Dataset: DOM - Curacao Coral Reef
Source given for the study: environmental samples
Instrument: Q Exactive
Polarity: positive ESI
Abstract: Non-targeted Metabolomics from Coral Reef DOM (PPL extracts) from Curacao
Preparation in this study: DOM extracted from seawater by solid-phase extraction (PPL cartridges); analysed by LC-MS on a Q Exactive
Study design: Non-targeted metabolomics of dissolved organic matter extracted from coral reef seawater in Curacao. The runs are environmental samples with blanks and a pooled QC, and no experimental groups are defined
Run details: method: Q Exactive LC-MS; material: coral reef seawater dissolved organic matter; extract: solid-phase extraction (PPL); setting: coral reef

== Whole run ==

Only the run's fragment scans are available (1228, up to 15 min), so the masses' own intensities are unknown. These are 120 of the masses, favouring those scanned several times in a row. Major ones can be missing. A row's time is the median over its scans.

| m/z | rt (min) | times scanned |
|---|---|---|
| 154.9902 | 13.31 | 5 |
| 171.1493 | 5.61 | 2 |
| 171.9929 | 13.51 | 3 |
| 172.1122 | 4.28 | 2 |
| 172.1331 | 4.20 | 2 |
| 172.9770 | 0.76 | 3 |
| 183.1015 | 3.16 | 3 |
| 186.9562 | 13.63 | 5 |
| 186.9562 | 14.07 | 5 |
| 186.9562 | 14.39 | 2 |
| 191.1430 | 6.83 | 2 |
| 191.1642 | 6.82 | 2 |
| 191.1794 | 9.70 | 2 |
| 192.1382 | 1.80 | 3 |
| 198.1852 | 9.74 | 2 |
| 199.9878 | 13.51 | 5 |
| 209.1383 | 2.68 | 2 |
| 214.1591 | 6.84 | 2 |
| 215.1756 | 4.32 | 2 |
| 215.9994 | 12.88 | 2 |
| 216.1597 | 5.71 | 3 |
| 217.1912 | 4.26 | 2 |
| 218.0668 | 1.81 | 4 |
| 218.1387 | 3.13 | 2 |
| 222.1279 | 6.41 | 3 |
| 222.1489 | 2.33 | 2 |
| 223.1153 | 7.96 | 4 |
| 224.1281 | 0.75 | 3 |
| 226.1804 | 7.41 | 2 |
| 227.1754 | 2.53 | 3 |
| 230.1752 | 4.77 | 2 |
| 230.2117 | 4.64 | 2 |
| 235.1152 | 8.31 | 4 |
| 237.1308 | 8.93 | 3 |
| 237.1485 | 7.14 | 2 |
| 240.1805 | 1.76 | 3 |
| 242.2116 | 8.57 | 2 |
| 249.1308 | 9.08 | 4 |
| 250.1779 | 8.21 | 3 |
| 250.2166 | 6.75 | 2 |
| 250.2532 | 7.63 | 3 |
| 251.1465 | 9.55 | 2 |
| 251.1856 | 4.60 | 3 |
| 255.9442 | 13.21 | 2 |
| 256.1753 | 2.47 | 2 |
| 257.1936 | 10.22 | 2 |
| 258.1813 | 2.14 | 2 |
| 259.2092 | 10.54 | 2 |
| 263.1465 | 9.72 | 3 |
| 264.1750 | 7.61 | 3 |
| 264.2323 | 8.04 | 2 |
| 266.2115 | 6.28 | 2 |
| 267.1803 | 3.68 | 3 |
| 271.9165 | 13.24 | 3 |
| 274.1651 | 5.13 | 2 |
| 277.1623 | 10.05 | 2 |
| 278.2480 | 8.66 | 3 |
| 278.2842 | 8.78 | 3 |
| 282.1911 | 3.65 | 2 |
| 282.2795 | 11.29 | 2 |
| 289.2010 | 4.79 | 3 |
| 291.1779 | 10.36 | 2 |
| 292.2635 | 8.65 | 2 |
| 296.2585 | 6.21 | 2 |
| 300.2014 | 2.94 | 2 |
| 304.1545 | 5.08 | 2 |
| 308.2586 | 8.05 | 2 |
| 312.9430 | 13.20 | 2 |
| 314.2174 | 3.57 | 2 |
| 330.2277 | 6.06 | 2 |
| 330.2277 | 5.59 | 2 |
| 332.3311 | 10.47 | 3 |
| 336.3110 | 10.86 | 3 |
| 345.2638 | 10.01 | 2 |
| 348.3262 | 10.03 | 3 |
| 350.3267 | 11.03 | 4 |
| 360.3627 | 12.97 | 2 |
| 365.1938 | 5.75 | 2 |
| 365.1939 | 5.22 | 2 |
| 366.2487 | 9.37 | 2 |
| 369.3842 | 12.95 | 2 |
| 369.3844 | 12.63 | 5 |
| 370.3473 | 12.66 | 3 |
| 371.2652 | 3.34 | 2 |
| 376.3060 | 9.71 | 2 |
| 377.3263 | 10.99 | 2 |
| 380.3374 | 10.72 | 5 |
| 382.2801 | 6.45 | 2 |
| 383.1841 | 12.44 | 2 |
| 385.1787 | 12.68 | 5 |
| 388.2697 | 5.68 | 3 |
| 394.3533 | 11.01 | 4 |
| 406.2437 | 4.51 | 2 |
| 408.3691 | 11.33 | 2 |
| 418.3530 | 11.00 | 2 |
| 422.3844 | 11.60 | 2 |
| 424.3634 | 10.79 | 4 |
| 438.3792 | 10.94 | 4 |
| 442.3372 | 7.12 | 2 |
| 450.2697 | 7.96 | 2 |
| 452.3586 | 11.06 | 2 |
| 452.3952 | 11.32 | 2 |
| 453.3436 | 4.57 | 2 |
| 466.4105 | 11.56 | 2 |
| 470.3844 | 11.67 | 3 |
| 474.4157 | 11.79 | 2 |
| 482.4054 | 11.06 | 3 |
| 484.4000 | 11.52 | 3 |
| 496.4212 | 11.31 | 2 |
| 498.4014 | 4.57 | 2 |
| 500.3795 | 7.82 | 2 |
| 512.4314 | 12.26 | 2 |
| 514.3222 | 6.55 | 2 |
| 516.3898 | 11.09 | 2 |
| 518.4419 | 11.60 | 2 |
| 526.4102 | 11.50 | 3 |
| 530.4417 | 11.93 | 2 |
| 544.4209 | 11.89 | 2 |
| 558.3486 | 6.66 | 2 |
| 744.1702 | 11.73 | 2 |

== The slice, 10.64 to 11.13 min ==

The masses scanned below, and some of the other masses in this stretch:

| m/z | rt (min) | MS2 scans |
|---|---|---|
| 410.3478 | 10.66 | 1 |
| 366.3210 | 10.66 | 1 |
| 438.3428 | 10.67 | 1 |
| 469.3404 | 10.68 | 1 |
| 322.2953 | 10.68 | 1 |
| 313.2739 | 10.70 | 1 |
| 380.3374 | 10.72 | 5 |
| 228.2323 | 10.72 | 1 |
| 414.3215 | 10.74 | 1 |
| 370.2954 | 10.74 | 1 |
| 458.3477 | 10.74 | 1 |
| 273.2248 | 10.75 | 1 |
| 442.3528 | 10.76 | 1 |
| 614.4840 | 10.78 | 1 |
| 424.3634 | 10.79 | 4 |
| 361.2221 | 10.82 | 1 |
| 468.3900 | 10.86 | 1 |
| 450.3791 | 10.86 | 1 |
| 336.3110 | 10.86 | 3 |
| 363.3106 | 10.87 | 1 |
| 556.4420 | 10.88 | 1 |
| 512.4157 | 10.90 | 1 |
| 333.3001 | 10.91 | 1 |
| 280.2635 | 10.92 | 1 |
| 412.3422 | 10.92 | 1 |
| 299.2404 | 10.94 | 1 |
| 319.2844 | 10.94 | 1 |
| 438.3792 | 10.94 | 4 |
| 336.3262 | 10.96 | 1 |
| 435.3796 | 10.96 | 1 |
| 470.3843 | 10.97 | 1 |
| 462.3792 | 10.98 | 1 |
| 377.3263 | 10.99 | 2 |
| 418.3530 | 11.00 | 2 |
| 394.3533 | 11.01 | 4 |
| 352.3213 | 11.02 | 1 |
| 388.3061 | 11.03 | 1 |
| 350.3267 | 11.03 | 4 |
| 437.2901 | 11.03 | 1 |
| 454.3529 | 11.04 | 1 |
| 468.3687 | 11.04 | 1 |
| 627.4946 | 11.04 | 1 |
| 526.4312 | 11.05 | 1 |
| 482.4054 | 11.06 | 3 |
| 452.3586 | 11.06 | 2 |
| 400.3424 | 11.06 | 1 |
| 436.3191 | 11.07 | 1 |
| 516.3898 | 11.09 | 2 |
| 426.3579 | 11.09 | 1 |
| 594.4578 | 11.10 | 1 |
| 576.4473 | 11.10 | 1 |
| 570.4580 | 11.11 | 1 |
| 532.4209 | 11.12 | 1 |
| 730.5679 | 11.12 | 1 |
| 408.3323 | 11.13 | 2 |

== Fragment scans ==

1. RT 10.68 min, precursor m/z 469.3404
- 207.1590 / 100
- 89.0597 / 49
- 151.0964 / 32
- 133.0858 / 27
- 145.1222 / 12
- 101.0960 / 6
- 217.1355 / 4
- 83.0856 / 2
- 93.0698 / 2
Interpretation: By mass alone: 151.0964 C6H15O4+, 145.1222 C8H17O2+, 133.0858 C6H13O3+, 101.0960 C6H13O+, 89.0597 C4H9O2+. Commonly read as 133.0858 (polyethylene glycol unit), 89.0597 (polyethylene glycol unit), though other structures fit.

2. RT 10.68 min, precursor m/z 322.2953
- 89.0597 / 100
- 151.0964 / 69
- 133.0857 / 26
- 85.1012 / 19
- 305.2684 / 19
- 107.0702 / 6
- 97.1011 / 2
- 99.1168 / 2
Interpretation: [M+NH4]+ of C17H36O4; a weak lead is 2-[2-(2-undecoxyethoxy)ethoxy]ethanol, CCCCCCCCCCCOCCOCCOCCO or something close to it. Class: Organooxygen compounds.
Peaks: 85.1012 = C6H13+ | 107.0702 = C4H11O3+ | 151.0964 = C6H15O4+ | 305.2684 = C17H37O4+

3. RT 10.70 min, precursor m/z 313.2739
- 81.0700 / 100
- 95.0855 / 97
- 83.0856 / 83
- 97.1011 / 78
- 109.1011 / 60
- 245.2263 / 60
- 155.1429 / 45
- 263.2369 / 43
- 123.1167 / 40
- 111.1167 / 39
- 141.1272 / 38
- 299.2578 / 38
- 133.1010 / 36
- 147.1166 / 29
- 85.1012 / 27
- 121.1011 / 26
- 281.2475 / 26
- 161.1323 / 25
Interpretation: The ion is C19H37O3+.
Peaks: 81.0700 = C6H9+ | 83.0856 = C6H11+ | 85.1012 = C6H13+ | 95.0855 = C7H11+ | 97.1011 = C7H13+ | 109.1011 = C8H13+ | 111.1167 = C8H15+ | 121.1011 = C9H13+ | 123.1167 = C9H15+ | 133.1010 = C10H13+ | 141.1272 = C9H17O+ | 147.1166 = C11H15+ | 155.1429 = C10H19O+ | 161.1323 = C12H17+ | 245.2263 = C18H29+ | 263.2369 = C18H31O+ | 281.2475 = C18H33O2+ | 299.2578 = C18H35O3+

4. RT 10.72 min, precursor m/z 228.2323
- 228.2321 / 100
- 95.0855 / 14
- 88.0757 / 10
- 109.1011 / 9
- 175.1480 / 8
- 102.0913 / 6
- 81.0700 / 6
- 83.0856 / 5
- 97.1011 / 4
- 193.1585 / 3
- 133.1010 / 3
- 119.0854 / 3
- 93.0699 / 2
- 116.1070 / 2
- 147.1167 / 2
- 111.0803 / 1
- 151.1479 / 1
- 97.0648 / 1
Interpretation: C14H30NO+; most likely C14H29NO as [M+H]+. No structure assigned.
Peaks: 81.0700 = C6H9+ | 83.0856 = C6H11+ | 88.0757 = C4H10NO+ | 93.0699 = C7H9+ | 95.0855 = C7H11+ | 97.0648 = C6H9O+ | 97.1011 = C7H13+ | 102.0913 = C5H12NO+ | 109.1011 = C8H13+ | 111.0803 = C7H11O+ | 116.1070 = C6H14NO+ | 151.1479 = C11H19+ | 228.2321 = C14H30NO+ (precursor)
Ranked candidates for C14H29NO [M+H]+: 2-aminotetradec-3-en-1-ol, CCCCCCCCCCC=CC(N)CO 26% | not listed 74%

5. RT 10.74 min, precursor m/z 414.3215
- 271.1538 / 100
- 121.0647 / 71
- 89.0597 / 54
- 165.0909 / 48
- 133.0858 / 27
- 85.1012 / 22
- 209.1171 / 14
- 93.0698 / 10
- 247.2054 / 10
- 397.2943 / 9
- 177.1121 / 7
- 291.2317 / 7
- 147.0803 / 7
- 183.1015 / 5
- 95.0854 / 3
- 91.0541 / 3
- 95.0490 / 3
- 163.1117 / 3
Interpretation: C23H44NO5+; most likely C23H40O5 as [M+NH4]+. No structure assigned.
Peaks: 85.1012 = C6H13+ | 93.0698 = C7H9+ | 121.0647 = C8H9O+ | 147.0803 = C10H11O+ | 165.0909 = C10H13O2+ | 183.1015 = C10H15O3+ | 209.1171 = C12H17O3+ | 271.1538 = C14H23O5+ | 397.2943 = C23H41O5+

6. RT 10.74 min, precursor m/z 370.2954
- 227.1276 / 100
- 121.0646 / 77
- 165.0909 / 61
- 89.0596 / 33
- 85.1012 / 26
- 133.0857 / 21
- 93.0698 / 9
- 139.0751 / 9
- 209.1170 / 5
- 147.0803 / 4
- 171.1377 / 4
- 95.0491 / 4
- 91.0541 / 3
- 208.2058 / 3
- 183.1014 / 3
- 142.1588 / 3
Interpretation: C21H40NO4+; most likely C21H36O4 as [M+NH4]+. No structure assigned.
Peaks: 85.1012 = C6H13+ | 93.0698 = C7H9+ | 121.0646 = C8H9O+ | 139.0751 = C8H11O2+ | 147.0803 = C10H11O+ | 165.0909 = C10H13O2+ | 227.1276 = C12H19O4+
Ranked candidates for C21H36O4 [M+NH4]+: CCCCCCC(C)(C)c1ccc(OCCOCCOCCO)cc1 29% | not listed 71%

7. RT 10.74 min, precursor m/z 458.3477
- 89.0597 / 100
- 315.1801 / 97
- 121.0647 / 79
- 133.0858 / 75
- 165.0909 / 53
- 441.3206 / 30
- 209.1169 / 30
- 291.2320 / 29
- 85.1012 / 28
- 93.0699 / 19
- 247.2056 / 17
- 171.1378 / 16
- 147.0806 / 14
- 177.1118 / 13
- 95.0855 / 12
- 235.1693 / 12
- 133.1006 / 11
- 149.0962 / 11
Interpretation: C25H48NO6+; most likely C25H44O6 as [M+NH4]+. No structure assigned.
Peaks: 85.1012 = C6H13+ | 93.0699 = C7H9+ | 95.0855 = C7H11+ | 121.0647 = C8H9O+ | 133.1006 = C10H13+ | 147.0806 = C10H11O+ | 149.0962 = C10H13O+ | 165.0909 = C10H13O2+ | 171.1378 = C10H19O2+ | 209.1169 = C12H17O3+ | 235.1693 = C15H23O2+ | 247.2056 = C17H27O+ | 315.1801 = C16H27O6+ | 441.3206 = C25H45O6+
Ranked candidates for C25H44O6 [M+NH4]+: CCCCCCC(C)(C)c1ccc(OCCOCCOCCOCCOCCO)cc1 28% | CCCCCCCCCc1ccc(OCCOCCOCCOCCOCCO)cc1 14% | not listed 58%

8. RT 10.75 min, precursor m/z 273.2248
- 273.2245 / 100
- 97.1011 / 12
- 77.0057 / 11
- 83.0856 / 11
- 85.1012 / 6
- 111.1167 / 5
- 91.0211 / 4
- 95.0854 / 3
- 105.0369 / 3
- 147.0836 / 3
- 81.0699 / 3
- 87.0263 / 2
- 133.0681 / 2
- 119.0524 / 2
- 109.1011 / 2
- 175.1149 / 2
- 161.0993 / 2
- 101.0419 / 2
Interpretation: C16H33OS+; most likely C16H32OS as [M+H]+. No structure assigned.
Peaks: 77.0057 = C2H5OS+ | 81.0699 = C6H9+ | 83.0856 = C6H11+ | 85.1012 = C6H13+ | 87.0263 = C4H7S+ | 91.0211 = C3H7OS+ | 95.0854 = C7H11+ | 97.1011 = C7H13+ | 101.0419 = C5H9S+ | 105.0369 = C4H9OS+ | 109.1011 = C8H13+ | 111.1167 = C8H15+ | 119.0524 = C5H11OS+ | 133.0681 = C6H13OS+ | 147.0836 = C7H15OS+ | 161.0993 = C8H17OS+ | 175.1149 = C9H19OS+ | 273.2245 = C16H33OS+ (precursor)

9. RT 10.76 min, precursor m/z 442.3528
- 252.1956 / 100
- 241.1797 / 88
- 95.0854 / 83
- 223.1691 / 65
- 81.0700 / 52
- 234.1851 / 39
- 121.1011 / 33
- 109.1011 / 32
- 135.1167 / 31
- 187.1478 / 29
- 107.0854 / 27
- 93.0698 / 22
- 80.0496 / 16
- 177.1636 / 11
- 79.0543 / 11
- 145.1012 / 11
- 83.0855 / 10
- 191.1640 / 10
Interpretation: Ion formula probably C25H48NO5+.
Peaks: 79.0543 = C6H7+ | 80.0496 = C5H6N+ | 81.0700 = C6H9+ | 83.0855 = C6H11+ | 93.0698 = C7H9+ | 95.0854 = C7H11+ | 107.0854 = C8H11+ | 109.1011 = C8H13+ | 121.1011 = C9H13+ | 135.1167 = C10H15+ | 145.1012 = C11H13+ | 177.1636 = C13H21+ | 187.1478 = C14H19+ | 191.1640 = C10H23O3+ | 223.1691 = C14H23O2+ | 234.1851 = C15H24NO+ | 241.1797 = C14H25O3+ | 252.1956 = C15H26NO2+

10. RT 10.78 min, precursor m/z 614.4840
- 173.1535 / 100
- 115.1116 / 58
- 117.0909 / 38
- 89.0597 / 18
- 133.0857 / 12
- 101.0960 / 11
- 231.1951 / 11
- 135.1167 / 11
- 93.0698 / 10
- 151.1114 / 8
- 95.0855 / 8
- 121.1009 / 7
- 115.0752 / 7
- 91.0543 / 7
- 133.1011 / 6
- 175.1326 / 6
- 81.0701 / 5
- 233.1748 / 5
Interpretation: C31H68NO10+; most likely C31H64O10 as [M+NH4]+. No structure assigned.
Peaks: 81.0701 = C6H9+ | 89.0597 = C4H9O2+ | 91.0543 = C7H7+ | 93.0698 = C7H9+ | 95.0855 = C7H11+ | 101.0960 = C6H13O+ | 115.0752 = C6H11O2+ | 115.1116 = C7H15O+ | 117.0909 = C6H13O2+ | 121.1009 = C9H13+ | 133.0857 = C6H13O3+ | 133.1011 = C10H13+ | 135.1167 = C10H15+ | 151.1114 = C10H15O+ | 173.1535 = C10H21O2+ | 175.1326 = C9H19O3+ | 231.1951 = C13H27O3+ | 233.1748 = C12H25O4+
Ranked candidates for C31H64O10 [M+NH4]+: CCCCOCC(C)OCC(C)OCC(C)OCC(C)OCC(C)OCC(C)OCC(C)OCC(C)OCC(C)O 43% | CCCCOC(C)COC(C)COC(C)COC(C)COC(C)COC(C)COC(C)COC(C)COC(C)CO 14% | not listed 43%

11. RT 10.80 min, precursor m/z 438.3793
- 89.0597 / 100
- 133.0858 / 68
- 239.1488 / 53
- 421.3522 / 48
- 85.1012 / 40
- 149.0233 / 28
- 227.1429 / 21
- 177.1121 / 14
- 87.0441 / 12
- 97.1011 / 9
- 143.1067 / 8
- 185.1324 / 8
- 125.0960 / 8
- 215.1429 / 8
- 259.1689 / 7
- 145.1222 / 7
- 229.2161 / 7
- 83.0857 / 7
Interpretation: C23H52NO6+; most likely C23H48O6 as [M+NH4]+. No structure assigned. Class: Organooxygen compounds.
Peaks: 83.0857 = C6H11+ | 85.1012 = C6H13+ | 87.0441 = C4H7O2+ | 97.1011 = C7H13+ | 125.0960 = C8H13O+ | 143.1067 = C8H15O2+ | 145.1222 = C8H17O2+ | 185.1324 = C14H17+ | 229.2161 = C14H29O2+ | 239.1488 = C10H23O6+ | 421.3522 = C23H49O6+

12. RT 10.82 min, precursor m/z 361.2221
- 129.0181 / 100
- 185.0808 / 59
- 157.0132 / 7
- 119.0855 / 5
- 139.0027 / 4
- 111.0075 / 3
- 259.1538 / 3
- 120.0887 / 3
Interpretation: Putatively Tributyl citrate (C18H32O7, [M+H]+): CCCCOC(=O)CC(O)(CC(=O)OCCCC)C(=O)OCCCC.
Peaks: 111.0075 = C5H3O3+ | 129.0181 = C5H5O4+ | 157.0132 = C6H5O5+ | 185.0808 = C9H13O4+

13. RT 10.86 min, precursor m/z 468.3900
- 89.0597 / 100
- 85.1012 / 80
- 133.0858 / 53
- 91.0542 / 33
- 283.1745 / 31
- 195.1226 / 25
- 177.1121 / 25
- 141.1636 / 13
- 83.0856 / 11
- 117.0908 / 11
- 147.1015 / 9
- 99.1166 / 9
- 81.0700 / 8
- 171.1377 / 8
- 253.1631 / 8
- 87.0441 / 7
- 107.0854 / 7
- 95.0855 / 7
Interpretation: C24H54NO7+; most likely C24H50O7 as [M+NH4]+. No structure assigned.
Peaks: 81.0700 = C6H9+ | 83.0856 = C6H11+ | 85.1012 = C6H13+ | 87.0441 = C4H7O2+ | 91.0542 = C7H7+ | 95.0855 = C7H11+ | 99.1166 = C7H15+ | 107.0854 = C8H11+ | 117.0908 = C6H13O2+ | 141.1636 = C10H21+ | 147.1015 = C7H15O3+ | 171.1377 = C10H19O2+ | 195.1226 = C8H19O5+ | 283.1745 = C12H27O7+
Ranked candidates for C24H50O7 [M+NH4]+: CCCCCCCCCCOCC(C)OCC(C)OCCOCCOCCOCCO (in silico) 15% | not listed 85%

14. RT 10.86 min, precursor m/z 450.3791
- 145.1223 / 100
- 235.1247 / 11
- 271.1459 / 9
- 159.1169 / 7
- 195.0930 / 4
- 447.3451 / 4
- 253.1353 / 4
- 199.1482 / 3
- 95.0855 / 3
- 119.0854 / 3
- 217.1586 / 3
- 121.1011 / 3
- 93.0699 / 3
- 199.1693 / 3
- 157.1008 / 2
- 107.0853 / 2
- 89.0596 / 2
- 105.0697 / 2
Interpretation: Ion formula probably C24H52NO6+. This ion alone may not settle the call.
Peaks: 145.1223 = C8H17O2+ | 159.1169 = C12H15+

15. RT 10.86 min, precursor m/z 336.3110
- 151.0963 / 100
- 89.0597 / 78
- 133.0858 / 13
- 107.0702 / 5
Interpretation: [M+NH4]+ of C18H38O4; probably Triethylene Glycol Monododecyl Ether, CCCCCCCCCCCCOCCOCCOCCO or a near isomer.
Peaks: 107.0702 = C4H11O3+ | 151.0963 = C6H15O4+

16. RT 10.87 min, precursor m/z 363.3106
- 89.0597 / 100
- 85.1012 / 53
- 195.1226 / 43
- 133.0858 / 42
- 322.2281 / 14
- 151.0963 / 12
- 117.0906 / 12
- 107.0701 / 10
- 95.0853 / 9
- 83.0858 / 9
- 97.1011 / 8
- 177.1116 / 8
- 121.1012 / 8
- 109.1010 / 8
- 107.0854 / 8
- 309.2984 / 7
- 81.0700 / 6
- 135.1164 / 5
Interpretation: [M+H]+ of C20H42O5; a weak lead is 3,6,9,12-Tetraoxatetracosan-1-ol, CCCCCCCCCCCCOCCOCCOCCOCCO or something close to it.
Peaks: 81.0700 = C6H9+ | 83.0858 = C6H11+ | 85.1012 = C6H13+ | 95.0853 = C7H11+ | 97.1011 = C7H13+ | 107.0701 = C4H11O3+ | 107.0854 = C8H11+ | 109.1010 = C8H13+ | 117.0906 = C6H13O2+ | 121.1012 = C9H13+ | 135.1164 = C10H15+ | 151.0963 = C6H15O4+ | 195.1226 = C8H19O5+
Ranked candidates for C20H42O5 [M+H]+: 3,6,9,12-Tetraoxatetracosan-1-ol, CCCCCCCCCCCCOCCOCCOCCOCCO 30% | 2-[2-[2-[2-(3-methylundecoxy)ethoxy]ethoxy]ethoxy]ethanol, CCCCCCCCC(C)CCOCCOCCOCCOCCO 3% | not listed 67%

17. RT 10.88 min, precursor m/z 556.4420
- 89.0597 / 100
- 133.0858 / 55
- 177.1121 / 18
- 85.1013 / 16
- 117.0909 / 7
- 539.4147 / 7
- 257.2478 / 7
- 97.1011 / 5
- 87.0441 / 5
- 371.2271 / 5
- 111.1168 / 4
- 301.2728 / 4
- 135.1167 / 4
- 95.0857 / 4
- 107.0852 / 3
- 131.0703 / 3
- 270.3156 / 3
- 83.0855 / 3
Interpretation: [M+NH4]+ of C28H58O9; a weak lead is Octaethylene glycol monododecyl ether, CCCCCCCCCCCCOCCOCCOCCOCCOCCOCCOCCOCCO or something close to it.
Peaks: 85.1013 = C6H13+ | 87.0441 = C4H7O2+ | 89.0597 = C4H9O2+ | 97.1011 = C7H13+ | 111.1168 = C8H15+ | 117.0909 = C6H13O2+ | 133.0858 = C6H13O3+ | 177.1121 = C8H17O4+ | 257.2478 = C16H33O2+ | 301.2728 = C18H37O3+ | 371.2271 = C16H35O9+ | 539.4147 = C28H59O9+

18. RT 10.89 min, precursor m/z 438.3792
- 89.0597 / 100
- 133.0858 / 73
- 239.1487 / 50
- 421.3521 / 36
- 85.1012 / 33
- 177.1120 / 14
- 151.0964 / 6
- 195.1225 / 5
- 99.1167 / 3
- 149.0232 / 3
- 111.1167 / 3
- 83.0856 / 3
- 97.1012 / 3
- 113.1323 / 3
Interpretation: C23H52NO6+; most likely C23H48O6 as [M+NH4]+. No structure assigned.
Peaks: 85.1012 = C6H13+ | 151.0964 = C6H15O4+ | 195.1225 = C8H19O5+ | 239.1487 = C10H23O6+ | 421.3521 = C23H49O6+

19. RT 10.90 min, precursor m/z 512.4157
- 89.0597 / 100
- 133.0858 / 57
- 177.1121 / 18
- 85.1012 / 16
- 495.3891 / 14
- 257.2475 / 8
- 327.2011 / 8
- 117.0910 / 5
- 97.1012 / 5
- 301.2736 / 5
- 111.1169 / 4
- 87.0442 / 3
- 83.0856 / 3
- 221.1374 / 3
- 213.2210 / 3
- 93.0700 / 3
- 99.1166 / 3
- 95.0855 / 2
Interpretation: [M+NH4]+ of C26H54O8; a weak lead is Dodecylheptaglycol, CCCCCCCCCCCCOCCOCCOCCOCCOCCOCCOCCO or something close to it. Class: Organooxygen compounds.
Peaks: 85.1012 = C6H13+ | 89.0597 = C4H9O2+ | 97.1012 = C7H13+ | 117.0910 = C6H13O2+ | 133.0858 = C6H13O3+ | 177.1121 = C8H17O4+ | 257.2475 = C16H33O2+ | 327.2011 = C14H31O8+ | 495.3891 = C26H55O8+

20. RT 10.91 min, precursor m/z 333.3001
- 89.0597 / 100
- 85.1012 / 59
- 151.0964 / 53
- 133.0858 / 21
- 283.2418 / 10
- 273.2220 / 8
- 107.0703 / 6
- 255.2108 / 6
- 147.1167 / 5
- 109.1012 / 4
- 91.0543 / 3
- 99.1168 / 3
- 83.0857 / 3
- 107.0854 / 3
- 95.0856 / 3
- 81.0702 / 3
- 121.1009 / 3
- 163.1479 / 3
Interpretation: The ion is C19H41O4+. Class: Organooxygen compounds.
Peaks: 85.1012 = C6H13+ | 107.0703 = C4H11O3+ | 147.1167 = C11H15+ | 151.0964 = C6H15O4+

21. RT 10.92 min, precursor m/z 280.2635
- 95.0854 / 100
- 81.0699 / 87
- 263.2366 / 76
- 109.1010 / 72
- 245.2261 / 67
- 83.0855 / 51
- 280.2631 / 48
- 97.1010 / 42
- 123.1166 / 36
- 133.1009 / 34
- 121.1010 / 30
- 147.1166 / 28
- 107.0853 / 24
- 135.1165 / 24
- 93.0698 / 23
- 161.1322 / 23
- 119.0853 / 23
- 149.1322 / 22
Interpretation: The ion is C18H34NO+.
Peaks: 81.0699 = C6H9+ | 83.0855 = C6H11+ | 93.0698 = C7H9+ | 95.0854 = C7H11+ | 97.1010 = C7H13+ | 107.0853 = C8H11+ | 109.1010 = C8H13+ | 119.0853 = C9H11+ | 121.1010 = C9H13+ | 123.1166 = C9H15+ | 133.1009 = C10H13+ | 135.1165 = C10H15+ | 147.1166 = C11H15+ | 149.1322 = C11H17+ | 245.2261 = C18H29+ | 263.2366 = C18H31O+ | 280.2631 = C18H34NO+ (precursor)

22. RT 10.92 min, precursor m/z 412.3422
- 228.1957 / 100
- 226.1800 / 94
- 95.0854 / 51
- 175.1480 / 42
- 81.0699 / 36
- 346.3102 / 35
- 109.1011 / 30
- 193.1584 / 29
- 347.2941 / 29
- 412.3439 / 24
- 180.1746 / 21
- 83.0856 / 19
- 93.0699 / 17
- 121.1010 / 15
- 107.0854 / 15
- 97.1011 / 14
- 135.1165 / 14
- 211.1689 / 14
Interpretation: Ion formula probably C24H46NO4+.
Peaks: 81.0699 = C6H9+ | 83.0856 = C6H11+ | 93.0699 = C7H9+ | 95.0854 = C7H11+ | 97.1011 = C7H13+ | 107.0854 = C8H11+ | 109.1011 = C8H13+ | 121.1010 = C9H13+ | 135.1165 = C10H15+ | 175.1480 = C13H19+ | 180.1746 = C12H22N+ | 193.1584 = C13H21O+ | 211.1689 = C13H23O2+ | 226.1800 = C13H24NO2+ | 228.1957 = C13H26NO2+ | 346.3102 = C23H40NO+ | 347.2941 = C23H39O2+ | 412.3439 = C24H46NO4+ (precursor)

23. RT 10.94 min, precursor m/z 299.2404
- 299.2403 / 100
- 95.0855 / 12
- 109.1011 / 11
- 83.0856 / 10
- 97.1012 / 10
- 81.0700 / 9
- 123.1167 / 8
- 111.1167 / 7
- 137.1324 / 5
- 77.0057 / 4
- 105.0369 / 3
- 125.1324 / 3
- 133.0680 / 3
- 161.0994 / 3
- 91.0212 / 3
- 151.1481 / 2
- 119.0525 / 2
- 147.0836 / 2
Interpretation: C18H35OS+; most likely C18H34OS as [M+H]+. No structure assigned.
Peaks: 77.0057 = C2H5OS+ | 81.0700 = C6H9+ | 83.0856 = C6H11+ | 91.0212 = C3H7OS+ | 95.0855 = C7H11+ | 97.1012 = C7H13+ | 105.0369 = C4H9OS+ | 109.1011 = C8H13+ | 111.1167 = C8H15+ | 119.0525 = C5H11OS+ | 123.1167 = C9H15+ | 125.1324 = C9H17+ | 133.0680 = C6H13OS+ | 137.1324 = C10H17+ | 147.0836 = C7H15OS+ | 151.1481 = C11H19+ | 161.0994 = C8H17OS+ | 299.2403 = C18H35OS+ (precursor)

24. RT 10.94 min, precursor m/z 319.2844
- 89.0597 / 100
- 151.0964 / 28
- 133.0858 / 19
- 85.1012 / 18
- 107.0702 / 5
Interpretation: Appears at about the same time as scan 15, and the two masses fit one molecule, C18H38O4, as [M+NH4]+ there and [M+H]+ here. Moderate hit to Triethylene Glycol Monododecyl Ether, CCCCCCCCCCCCOCCOCCOCCO; C18H38O4 as [M+H]+. The formula is firmer than the structure. Chain, branch and double-bond positions are not determined.
Peaks: 85.1012 = C6H13+ | 107.0702 = C4H11O3+ | 151.0964 = C6H15O4+

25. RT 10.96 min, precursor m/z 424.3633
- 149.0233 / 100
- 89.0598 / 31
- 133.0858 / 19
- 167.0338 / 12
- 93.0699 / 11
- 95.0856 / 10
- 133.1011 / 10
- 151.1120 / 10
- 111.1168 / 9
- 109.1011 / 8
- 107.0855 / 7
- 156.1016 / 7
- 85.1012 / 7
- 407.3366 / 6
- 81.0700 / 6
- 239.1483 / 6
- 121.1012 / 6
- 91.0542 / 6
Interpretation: The ion is C22H50NO6+.

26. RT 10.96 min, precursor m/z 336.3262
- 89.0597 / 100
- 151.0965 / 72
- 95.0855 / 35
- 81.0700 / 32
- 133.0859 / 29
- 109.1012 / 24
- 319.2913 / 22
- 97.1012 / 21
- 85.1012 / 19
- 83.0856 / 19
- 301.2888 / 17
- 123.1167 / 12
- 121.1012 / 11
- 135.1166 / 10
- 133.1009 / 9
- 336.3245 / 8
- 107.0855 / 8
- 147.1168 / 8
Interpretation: Ion formula probably C22H42NO+.

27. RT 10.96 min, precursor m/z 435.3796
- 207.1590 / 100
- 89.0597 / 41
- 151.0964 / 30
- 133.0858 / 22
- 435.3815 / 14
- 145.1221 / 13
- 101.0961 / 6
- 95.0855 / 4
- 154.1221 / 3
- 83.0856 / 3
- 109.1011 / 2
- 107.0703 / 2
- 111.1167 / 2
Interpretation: Ion formula probably C23H51N2O5+. This ion alone may not settle the call.
Peaks: 101.0961 = C6H13O+ | 145.1221 = C8H17O2+ | 151.0964 = C6H15O4+ | 207.1590 = C10H23O4+ | 435.3815 = C23H51N2O5+ (precursor)

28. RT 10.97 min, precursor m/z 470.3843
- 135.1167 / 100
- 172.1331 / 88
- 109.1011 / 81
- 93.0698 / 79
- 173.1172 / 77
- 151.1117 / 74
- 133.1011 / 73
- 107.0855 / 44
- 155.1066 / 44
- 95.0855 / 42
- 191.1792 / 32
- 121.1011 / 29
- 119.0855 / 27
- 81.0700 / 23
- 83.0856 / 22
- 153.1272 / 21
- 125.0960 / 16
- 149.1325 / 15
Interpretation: Ion formula probably C27H52NO5+.
Peaks: 81.0700 = C6H9+ | 83.0856 = C6H11+ | 93.0698 = C7H9+ | 95.0855 = C7H11+ | 107.0855 = C8H11+ | 109.1011 = C8H13+ | 119.0855 = C9H11+ | 121.1011 = C9H13+ | 125.0960 = C8H13O+ | 133.1011 = C10H13+ | 135.1167 = C10H15+ | 149.1325 = C11H17+ | 151.1117 = C10H15O+ | 153.1272 = C10H17O+ | 155.1066 = C9H15O2+ | 172.1331 = C9H18NO2+ | 173.1172 = C9H17O3+ | 191.1792 = C14H23+

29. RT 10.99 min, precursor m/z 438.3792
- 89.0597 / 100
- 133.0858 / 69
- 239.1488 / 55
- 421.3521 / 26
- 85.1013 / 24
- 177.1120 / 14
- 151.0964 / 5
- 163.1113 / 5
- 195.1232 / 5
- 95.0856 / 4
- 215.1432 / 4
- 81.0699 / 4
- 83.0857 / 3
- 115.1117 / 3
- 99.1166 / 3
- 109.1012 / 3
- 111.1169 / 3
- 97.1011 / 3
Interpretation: C23H52NO6+; most likely C23H48O6 as [M+NH4]+. No structure assigned.
Peaks: 85.1013 = C6H13+ | 95.0856 = C7H11+ | 151.0964 = C6H15O4+ | 163.1113 = C11H15O+ | 195.1232 = C8H19O5+ | 239.1488 = C10H23O6+ | 421.3521 = C23H49O6+

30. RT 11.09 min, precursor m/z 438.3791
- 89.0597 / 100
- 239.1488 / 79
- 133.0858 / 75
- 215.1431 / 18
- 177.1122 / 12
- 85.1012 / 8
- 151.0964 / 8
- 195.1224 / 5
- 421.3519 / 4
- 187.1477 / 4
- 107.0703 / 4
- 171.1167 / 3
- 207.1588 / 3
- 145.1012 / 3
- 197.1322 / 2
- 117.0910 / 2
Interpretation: C23H52NO6+; most likely C23H48O6 as [M+NH4]+. No structure assigned. Class: Organooxygen compounds.
Peaks: 85.1012 = C6H13+ | 151.0964 = C6H15O4+ | 195.1224 = C8H19O5+ | 239.1488 = C10H23O6+
Ranked candidates for C23H48O6 [M+NH4]+: 2-[2-[2-[2-(2-tridecoxyethoxy)ethoxy]ethoxy]ethoxy]ethanol, CCCCCCCCCCCCCOCCOCCOCCOCCOCCO 13% | CCCCCCCCCCCC(C)OCCOCCOCCOCCOCCO (in silico) 8% | CCCCCCCC(CCCCC)OCCOCCOCCOCCOCCO 3% | not listed 76%

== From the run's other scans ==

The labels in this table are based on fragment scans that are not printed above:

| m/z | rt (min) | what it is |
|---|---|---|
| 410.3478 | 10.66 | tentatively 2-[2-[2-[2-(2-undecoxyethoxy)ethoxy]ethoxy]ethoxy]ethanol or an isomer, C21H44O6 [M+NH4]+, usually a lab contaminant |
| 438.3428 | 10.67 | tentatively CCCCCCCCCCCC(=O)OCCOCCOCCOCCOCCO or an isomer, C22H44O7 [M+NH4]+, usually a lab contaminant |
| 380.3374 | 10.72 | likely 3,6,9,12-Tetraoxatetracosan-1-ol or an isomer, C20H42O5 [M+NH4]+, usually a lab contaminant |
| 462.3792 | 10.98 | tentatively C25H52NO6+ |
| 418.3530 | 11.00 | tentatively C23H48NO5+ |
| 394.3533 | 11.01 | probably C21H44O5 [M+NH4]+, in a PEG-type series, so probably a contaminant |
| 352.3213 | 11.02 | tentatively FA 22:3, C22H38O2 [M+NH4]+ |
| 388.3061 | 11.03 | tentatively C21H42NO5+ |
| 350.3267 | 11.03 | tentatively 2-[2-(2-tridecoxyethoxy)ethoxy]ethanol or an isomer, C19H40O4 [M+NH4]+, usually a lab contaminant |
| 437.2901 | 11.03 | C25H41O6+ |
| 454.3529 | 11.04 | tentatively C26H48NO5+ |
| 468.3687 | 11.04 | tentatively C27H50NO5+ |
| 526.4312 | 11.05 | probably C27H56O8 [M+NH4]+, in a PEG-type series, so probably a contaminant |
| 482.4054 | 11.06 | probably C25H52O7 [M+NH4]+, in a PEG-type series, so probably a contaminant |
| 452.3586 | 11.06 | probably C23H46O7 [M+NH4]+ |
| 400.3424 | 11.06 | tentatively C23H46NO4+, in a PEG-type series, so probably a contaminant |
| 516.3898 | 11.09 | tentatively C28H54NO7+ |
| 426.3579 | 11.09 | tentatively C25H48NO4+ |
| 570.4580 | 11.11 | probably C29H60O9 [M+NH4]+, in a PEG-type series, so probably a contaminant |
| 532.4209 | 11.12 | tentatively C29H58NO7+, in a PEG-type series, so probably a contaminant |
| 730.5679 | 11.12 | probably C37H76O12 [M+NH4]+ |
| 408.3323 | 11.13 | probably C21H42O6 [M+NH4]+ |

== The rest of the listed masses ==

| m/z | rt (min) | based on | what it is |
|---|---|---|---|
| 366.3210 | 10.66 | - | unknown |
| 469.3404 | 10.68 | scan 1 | unknown |
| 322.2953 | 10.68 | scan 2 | tentatively 2-[2-(2-undecoxyethoxy)ethoxy]ethanol or an isomer, C17H36O4 [M+NH4]+, usually a lab contaminant |
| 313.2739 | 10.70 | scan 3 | C19H37O3+ |
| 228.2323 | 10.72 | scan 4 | probably C14H29NO [M+H]+ |
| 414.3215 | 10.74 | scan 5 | probably C23H40O5 [M+NH4]+ |
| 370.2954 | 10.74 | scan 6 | probably C21H36O4 [M+NH4]+ |
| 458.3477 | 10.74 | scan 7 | probably C25H44O6 [M+NH4]+ |
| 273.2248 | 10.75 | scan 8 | probably C16H32OS [M+H]+ |
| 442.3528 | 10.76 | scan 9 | tentatively C25H48NO5+ |
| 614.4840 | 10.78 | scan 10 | probably C31H64O10 [M+NH4]+, in a PEG-type series, so probably a contaminant |
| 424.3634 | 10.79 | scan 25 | probably C22H50NO6+, in a PEG-type series, so probably a contaminant |
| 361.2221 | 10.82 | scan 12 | putatively Tributyl citrate, C18H32O7 [M+H]+, usually a lab contaminant |
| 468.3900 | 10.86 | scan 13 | probably C24H50O7 [M+NH4]+, in a PEG-type series, so probably a contaminant |
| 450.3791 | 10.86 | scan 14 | tentatively C24H52NO6+ |
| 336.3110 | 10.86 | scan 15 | likely Triethylene Glycol Monododecyl Ether or an isomer, C18H38O4 [M+NH4]+, usually a lab contaminant |
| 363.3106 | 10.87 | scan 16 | tentatively 3,6,9,12-Tetraoxatetracosan-1-ol or an isomer, C20H42O5 [M+H]+, usually a lab contaminant |
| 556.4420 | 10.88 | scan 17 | tentatively Octaethylene glycol monododecyl ether or an isomer, C28H58O9 [M+NH4]+, usually a lab contaminant |
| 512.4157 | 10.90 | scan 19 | tentatively Dodecylheptaglycol or an isomer, C26H54O8 [M+NH4]+, usually a lab contaminant |
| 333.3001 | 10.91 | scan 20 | C19H41O4+ |
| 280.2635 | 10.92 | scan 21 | C18H34NO+ |
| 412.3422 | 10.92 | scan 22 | tentatively C24H46NO4+ |
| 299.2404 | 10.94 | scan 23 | probably C18H34OS [M+H]+ |
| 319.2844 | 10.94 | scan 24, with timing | probably [M+H]+ of the molecule that gives 336.3110 (likely Triethylene Glycol Monododecyl Ether or an isomer), usually a lab contaminant |
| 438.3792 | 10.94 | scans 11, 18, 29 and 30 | probably C23H48O6 [M+NH4]+, in a PEG-type series, so probably a contaminant |
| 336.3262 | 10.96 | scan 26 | tentatively C22H42NO+ |
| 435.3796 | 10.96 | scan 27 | tentatively C23H51N2O5+ |
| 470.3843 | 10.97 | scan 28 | tentatively C27H52NO5+ |
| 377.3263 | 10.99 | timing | probably [M+H]+ of the molecule that gives 394.3533 (C21H44O5), in a PEG-type series, so probably a contaminant |
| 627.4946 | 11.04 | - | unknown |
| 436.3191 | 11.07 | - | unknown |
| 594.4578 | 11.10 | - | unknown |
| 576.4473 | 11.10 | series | likely an ethoxylated polymer, in a series 44.026 Da apart in neutral mass |

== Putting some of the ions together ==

- At 10.86 min, 2 masses probably come from one molecule, likely Triethylene Glycol Monododecyl Ether or an isomer (C18H38O4), usually a lab contaminant: 336.3110 [M+NH4]+ and 319.2844 [M+H]+.
- At 11.01 min, 2 masses probably come from one molecule, C21H44O5, in a PEG-type series, so probably a contaminant: 394.3533 [M+NH4]+ and 377.3263 [M+H]+.